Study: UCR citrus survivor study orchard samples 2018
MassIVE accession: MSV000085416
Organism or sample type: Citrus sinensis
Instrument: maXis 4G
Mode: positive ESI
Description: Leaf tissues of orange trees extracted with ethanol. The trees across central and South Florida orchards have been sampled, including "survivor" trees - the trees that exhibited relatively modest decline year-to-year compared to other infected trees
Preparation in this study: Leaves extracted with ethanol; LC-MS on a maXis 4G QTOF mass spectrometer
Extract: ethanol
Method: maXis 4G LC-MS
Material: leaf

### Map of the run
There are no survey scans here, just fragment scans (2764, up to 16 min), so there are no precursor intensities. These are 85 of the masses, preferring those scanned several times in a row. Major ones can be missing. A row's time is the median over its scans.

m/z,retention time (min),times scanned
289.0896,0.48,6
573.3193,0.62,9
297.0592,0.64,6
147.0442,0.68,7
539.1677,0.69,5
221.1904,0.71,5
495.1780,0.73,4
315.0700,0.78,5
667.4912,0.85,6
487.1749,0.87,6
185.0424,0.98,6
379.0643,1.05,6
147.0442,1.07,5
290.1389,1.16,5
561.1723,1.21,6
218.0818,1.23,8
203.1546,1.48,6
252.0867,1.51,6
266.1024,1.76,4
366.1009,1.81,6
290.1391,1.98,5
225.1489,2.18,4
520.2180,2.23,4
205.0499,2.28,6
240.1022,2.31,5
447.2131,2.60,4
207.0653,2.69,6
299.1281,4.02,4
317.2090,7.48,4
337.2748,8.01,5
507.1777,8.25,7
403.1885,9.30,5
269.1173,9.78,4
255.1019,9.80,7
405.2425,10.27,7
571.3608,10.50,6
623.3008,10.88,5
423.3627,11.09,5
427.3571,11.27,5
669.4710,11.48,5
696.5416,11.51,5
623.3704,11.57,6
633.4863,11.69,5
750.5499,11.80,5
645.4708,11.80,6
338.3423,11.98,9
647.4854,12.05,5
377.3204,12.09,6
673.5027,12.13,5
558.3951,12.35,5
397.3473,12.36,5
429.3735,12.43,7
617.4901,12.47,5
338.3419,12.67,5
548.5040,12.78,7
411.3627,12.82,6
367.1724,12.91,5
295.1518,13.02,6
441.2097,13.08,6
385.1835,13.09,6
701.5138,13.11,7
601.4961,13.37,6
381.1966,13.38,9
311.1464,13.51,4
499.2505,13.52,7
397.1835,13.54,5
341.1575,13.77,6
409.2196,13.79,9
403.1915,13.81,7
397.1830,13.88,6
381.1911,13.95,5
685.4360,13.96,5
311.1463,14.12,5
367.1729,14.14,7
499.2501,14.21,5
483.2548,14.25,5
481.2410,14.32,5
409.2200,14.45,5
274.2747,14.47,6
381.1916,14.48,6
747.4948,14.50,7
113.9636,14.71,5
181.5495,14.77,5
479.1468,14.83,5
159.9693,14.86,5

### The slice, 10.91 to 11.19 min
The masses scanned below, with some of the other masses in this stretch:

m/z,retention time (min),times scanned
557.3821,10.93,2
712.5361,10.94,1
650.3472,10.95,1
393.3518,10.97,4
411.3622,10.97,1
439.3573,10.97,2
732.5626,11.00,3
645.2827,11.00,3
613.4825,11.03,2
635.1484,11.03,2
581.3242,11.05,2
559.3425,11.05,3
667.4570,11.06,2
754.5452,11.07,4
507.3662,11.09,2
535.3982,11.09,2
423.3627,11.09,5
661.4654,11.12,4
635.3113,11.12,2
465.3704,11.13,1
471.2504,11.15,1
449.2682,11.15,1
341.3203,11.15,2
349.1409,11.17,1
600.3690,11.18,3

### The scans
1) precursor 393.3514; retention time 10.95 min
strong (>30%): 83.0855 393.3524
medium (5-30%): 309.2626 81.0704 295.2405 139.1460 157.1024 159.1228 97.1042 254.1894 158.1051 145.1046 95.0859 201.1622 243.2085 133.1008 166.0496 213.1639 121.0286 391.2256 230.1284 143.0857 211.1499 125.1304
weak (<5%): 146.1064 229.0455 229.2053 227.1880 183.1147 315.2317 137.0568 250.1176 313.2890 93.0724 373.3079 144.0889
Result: Best ion formula, uncertain: C29H45+. Estimated probability 0.58.
Peak formulas, by exact mass: 393.3524 C29H45+ precursor | 313.2890 C23H37+ | 295.2405 C22H31+ | 213.1639 C16H21+ | 143.0857 C11H11+ | 133.1008 C10H13+ | 95.0859 C7H11+ | 83.0855 C6H11+ | 81.0704 C6H9+

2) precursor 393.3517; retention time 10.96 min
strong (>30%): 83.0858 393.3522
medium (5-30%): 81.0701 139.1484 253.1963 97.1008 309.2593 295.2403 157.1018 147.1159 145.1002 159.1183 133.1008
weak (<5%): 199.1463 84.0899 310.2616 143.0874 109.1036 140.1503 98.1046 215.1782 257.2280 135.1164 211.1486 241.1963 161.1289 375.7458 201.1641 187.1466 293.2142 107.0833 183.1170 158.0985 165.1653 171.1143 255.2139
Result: Best ion formula, uncertain: C29H45+. Another ion of the same compound would help confirm this. Estimated probability 0.75.
Peak formulas, by exact mass: 393.3522 C29H45+ precursor | 157.1018 C12H13+ | 147.1159 C11H15+ | 145.1002 C11H13+ | 139.1484 C10H19+ | 133.1008 C10H13+ | 97.1008 C7H13+ | 83.0858 C6H11+ | 81.0701 C6H9+

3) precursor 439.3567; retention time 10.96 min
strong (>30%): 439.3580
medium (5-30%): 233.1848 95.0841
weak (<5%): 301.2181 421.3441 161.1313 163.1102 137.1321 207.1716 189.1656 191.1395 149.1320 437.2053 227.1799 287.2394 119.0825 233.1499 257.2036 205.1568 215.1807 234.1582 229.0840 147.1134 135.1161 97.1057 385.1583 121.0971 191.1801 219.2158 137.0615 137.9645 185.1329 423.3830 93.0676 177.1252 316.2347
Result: Best ion formula, uncertain: C30H47O2+.

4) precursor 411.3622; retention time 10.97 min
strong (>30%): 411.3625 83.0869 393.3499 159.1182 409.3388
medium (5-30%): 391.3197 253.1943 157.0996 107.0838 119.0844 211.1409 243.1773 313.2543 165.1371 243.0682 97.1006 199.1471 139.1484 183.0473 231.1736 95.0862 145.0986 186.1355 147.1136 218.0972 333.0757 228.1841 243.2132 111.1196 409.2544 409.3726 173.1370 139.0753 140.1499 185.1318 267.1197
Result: Composition C29H47O+; not identified further.

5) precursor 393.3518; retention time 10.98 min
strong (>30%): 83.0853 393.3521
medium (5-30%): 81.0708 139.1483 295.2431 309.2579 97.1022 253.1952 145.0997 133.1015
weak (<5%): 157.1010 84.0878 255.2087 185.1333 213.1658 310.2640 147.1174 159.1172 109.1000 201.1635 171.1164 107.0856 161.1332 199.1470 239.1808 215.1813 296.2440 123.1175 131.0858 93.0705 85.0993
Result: Best ion formula, uncertain: C29H45+. Estimated probability 0.83.
Peak formulas, by exact mass: 393.3521 C29H45+ precursor | 309.2579 C23H33+ | 295.2431 C22H31+ | 253.1952 C19H25+ | 185.1333 C14H17+ | 157.1010 C12H13+ | 139.1483 C10H19+ | 133.1015 C10H13+ | 83.0853 C6H11+ | 81.0708 C6H9+
Ranked candidates: 7alpha-Hydroxystigmasterol, CCC(C=CC(C)C1CCC2C3C(O)C=C4CC(O)CCC4(C)C3CCC12C)C(C)C as [M+H-2H2O]+, p=0.08 | CCC(C=CC(C)C1CCC2C3C=CC4=CC=CCC4(C)C3CCC12C)C(C)C as [M+H]+, p=0.05 | CCC(C=CC(C)C1CCC2C3CC=C4CC(O)CC(O)C4(C)C3CCC12C)C(C)C as [M+H-2H2O]+, p=0.05 | other, p=0.82

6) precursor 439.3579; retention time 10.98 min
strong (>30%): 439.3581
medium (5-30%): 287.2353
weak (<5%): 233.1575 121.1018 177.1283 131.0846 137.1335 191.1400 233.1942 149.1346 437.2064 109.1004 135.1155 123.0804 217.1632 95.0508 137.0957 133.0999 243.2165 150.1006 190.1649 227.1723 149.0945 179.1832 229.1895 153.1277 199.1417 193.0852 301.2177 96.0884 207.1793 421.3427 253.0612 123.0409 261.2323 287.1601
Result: Composition C30H47O2+; not identified further.

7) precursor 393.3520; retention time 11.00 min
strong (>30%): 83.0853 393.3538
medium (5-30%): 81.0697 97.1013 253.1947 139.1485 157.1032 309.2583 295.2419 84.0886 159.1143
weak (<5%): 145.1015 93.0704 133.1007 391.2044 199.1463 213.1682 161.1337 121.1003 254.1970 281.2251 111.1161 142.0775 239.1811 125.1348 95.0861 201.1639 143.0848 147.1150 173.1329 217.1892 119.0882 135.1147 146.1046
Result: Tentative formulas, best first: C29H45+ 0.85. If C29H45+: fragments: 309.2583 C23H33+, 295.2419 C22H31+, 253.1947 C19H25+, 145.1015 C11H13+, 139.1485 C10H19+, 133.1007 C10H13+, 97.1013 C7H13+, 93.0704 C7H9+, 83.0853 C6H11+, 81.0697 C6H9+.

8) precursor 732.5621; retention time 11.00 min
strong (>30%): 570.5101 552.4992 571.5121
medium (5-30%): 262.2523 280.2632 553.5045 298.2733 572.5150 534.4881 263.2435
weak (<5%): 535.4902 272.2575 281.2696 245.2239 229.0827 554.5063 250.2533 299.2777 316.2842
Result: Likely formula C40H77NO10 ([M+H]+, ion C40H78NO10+). Estimated probability 0.97. Likely class: Sphingolipids.
Peak formulas, by exact mass: 570.5101 C34H68NO5+ | 552.4992 C34H66NO4+ | 534.4881 C34H64NO3+ | 298.2733 C18H36NO2+ | 280.2632 C18H34NO+ | 272.2575 C16H34NO2+ | 262.2523 C18H32N+

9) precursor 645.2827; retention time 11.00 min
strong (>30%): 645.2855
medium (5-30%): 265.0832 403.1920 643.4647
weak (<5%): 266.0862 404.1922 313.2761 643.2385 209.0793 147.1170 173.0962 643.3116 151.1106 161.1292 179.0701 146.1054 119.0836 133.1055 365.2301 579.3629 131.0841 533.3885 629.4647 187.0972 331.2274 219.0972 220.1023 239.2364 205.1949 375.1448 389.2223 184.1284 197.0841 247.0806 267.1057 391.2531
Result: Likely formula C39H42O7 ([M+Na]+, ion C39H42NaO7+). A better scan would help confirm this. Estimated probability 0.87.
Peak formulas, by exact mass: 645.2855 C39H42NaO7+ precursor | 403.1920 C26H27O4+ | 375.1448 C20H23O7+ | 331.2274 C21H31O3+ | 265.0832 C15H14NaO3+ | 247.0806 C10H15O7+ | 239.2364 C16H31O+ | 209.0793 C9H14NaO4+ | 205.1949 C15H25+ | 187.0972 C9H15O4+ | 179.0701 C10H11O3+ | 173.0962 C12H13O+ | 147.1170 C11H15+

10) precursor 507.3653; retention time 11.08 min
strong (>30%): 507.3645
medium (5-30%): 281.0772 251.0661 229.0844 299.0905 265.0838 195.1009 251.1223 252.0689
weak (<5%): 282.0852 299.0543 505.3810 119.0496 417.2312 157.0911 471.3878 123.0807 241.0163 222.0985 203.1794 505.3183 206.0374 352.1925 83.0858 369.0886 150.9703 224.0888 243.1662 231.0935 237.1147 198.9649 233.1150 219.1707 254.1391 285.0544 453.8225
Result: Losses from the precursor: HCl to 471.3878. By mass alone: 123.0807 C8H11O+, 83.0858 C6H11+.

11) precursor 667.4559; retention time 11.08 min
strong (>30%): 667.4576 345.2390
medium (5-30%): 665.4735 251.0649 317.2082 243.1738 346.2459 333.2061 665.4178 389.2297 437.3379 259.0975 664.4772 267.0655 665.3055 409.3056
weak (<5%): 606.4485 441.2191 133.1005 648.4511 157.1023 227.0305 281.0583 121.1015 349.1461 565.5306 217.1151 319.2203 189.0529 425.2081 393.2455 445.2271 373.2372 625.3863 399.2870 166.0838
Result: By mass alone: 133.1005 C10H13+, 121.1015 C9H13+.

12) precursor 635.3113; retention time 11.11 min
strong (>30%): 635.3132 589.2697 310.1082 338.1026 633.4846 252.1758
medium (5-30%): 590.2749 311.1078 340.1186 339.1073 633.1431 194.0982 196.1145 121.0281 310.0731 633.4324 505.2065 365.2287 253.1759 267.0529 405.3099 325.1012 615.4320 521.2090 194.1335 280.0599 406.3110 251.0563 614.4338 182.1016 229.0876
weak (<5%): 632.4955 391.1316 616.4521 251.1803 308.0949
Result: Losses from the precursor: C2H6O to 589.2697.

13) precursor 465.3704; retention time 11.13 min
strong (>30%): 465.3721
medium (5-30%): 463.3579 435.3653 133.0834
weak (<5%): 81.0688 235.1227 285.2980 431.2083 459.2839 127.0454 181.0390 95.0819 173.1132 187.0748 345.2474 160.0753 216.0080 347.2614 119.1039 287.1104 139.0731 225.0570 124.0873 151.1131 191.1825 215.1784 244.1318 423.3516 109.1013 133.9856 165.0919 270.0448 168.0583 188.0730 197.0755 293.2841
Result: Composition C30H50NaO2+; not identified further. Another ion of the same compound would help confirm this.

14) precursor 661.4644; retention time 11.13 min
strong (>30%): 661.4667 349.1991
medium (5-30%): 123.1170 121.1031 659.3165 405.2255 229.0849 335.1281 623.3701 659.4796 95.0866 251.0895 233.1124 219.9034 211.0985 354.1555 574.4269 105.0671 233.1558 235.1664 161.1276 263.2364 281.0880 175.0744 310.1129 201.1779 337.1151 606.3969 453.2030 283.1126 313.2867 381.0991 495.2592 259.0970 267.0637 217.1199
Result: Best ion formula, uncertain: C37H66NaO8+.

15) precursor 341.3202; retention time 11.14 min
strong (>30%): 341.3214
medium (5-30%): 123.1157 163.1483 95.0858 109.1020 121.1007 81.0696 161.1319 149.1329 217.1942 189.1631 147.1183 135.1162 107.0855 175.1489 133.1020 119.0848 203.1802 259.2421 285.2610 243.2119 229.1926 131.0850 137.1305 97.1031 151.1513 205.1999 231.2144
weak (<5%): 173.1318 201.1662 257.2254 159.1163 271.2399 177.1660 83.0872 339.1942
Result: Composition C25H41+; not identified further. Estimated probability 1.00.
Peak formulas, by exact mass: 341.3214 C25H41+ precursor | 259.2421 C19H31+ | 257.2254 C19H29+ | 217.1942 C16H25+ | 203.1802 C15H23+ | 189.1631 C14H21+ | 175.1489 C13H19+ | 173.1318 C13H17+ | 163.1483 C12H19+ | 161.1319 C12H17+ | 159.1163 C12H15+ | 149.1329 C11H17+ | 135.1162 C10H15+ | 133.1020 C10H13+ | 131.0850 C10H11+ | 121.1007 C9H13+ | 119.0848 C9H11+ | 109.1020 C8H13+ | 107.0855 C8H11+ | 95.0858 C7H11+ | 81.0696 C6H9+

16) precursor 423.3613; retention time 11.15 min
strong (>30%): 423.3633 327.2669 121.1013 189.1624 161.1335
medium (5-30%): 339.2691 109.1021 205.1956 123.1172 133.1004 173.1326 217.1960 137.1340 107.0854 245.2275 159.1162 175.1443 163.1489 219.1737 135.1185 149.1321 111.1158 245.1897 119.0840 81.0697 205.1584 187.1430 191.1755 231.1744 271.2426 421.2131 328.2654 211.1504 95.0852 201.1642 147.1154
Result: Composition C30H47O+; not identified further. Estimated probability 0.97.
Peak formulas, by exact mass: 423.3633 C30H47O+ precursor | 339.2691 C24H35O+ | 327.2669 C23H35O+ | 271.2426 C20H31+ | 245.1897 C17H25O+ | 231.1744 C16H23O+ | 219.1737 C15H23O+ | 217.1960 C16H25+ | 205.1956 C15H25+ | 205.1584 C14H21O+ | 201.1642 C15H21+ | 173.1326 C13H17+ | 163.1489 C12H19+ | 159.1162 C12H15+ | 149.1321 C11H17+ | 133.1004 C10H13+ | 123.1172 C9H15+ | 121.1013 C9H13+ | 111.1158 C8H15+ | 107.0854 C8H11+ | 95.0852 C7H11+ | 81.0697 C6H9+

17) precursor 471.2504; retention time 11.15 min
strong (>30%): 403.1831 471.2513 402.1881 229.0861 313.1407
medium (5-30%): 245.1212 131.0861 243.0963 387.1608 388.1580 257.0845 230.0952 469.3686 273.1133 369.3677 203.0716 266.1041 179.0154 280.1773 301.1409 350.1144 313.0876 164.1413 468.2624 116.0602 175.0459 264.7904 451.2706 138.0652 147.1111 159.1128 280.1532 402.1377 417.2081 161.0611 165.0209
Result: By mass alone: 159.1128 C7H15N2O2+, 131.0861 C10H11+.

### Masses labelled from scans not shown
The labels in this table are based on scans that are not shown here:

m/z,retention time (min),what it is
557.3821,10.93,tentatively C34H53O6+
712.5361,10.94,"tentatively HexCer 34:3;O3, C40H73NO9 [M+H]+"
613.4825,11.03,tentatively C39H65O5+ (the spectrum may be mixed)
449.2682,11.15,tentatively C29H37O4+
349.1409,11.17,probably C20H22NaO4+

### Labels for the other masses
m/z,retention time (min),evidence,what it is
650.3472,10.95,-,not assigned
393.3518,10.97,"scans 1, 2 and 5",tentatively C29H45+
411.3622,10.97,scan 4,probably C29H47O+
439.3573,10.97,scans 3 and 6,tentatively C30H47O2+
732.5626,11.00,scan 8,probably C40H77NO10 [M+H]+
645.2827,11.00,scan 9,probably C39H42O7 [M+Na]+
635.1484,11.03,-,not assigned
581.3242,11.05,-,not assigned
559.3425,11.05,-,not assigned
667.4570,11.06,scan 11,not assigned
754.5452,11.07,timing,probably [M+Na]+ of the molecule that gives 732.5626 (C40H77NO10)
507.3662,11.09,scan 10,not assigned
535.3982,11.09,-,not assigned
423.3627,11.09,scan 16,C30H47O+
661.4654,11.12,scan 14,tentatively C37H66NaO8+
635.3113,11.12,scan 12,not assigned
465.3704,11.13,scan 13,probably C30H50NaO2+
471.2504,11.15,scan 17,not assigned
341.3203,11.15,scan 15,C25H41+
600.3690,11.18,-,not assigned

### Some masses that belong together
- At 11.00 min, 2 masses probably come from one molecule, C40H77NO10: 732.5626 [M+H]+ and 754.5452 [M+Na]+.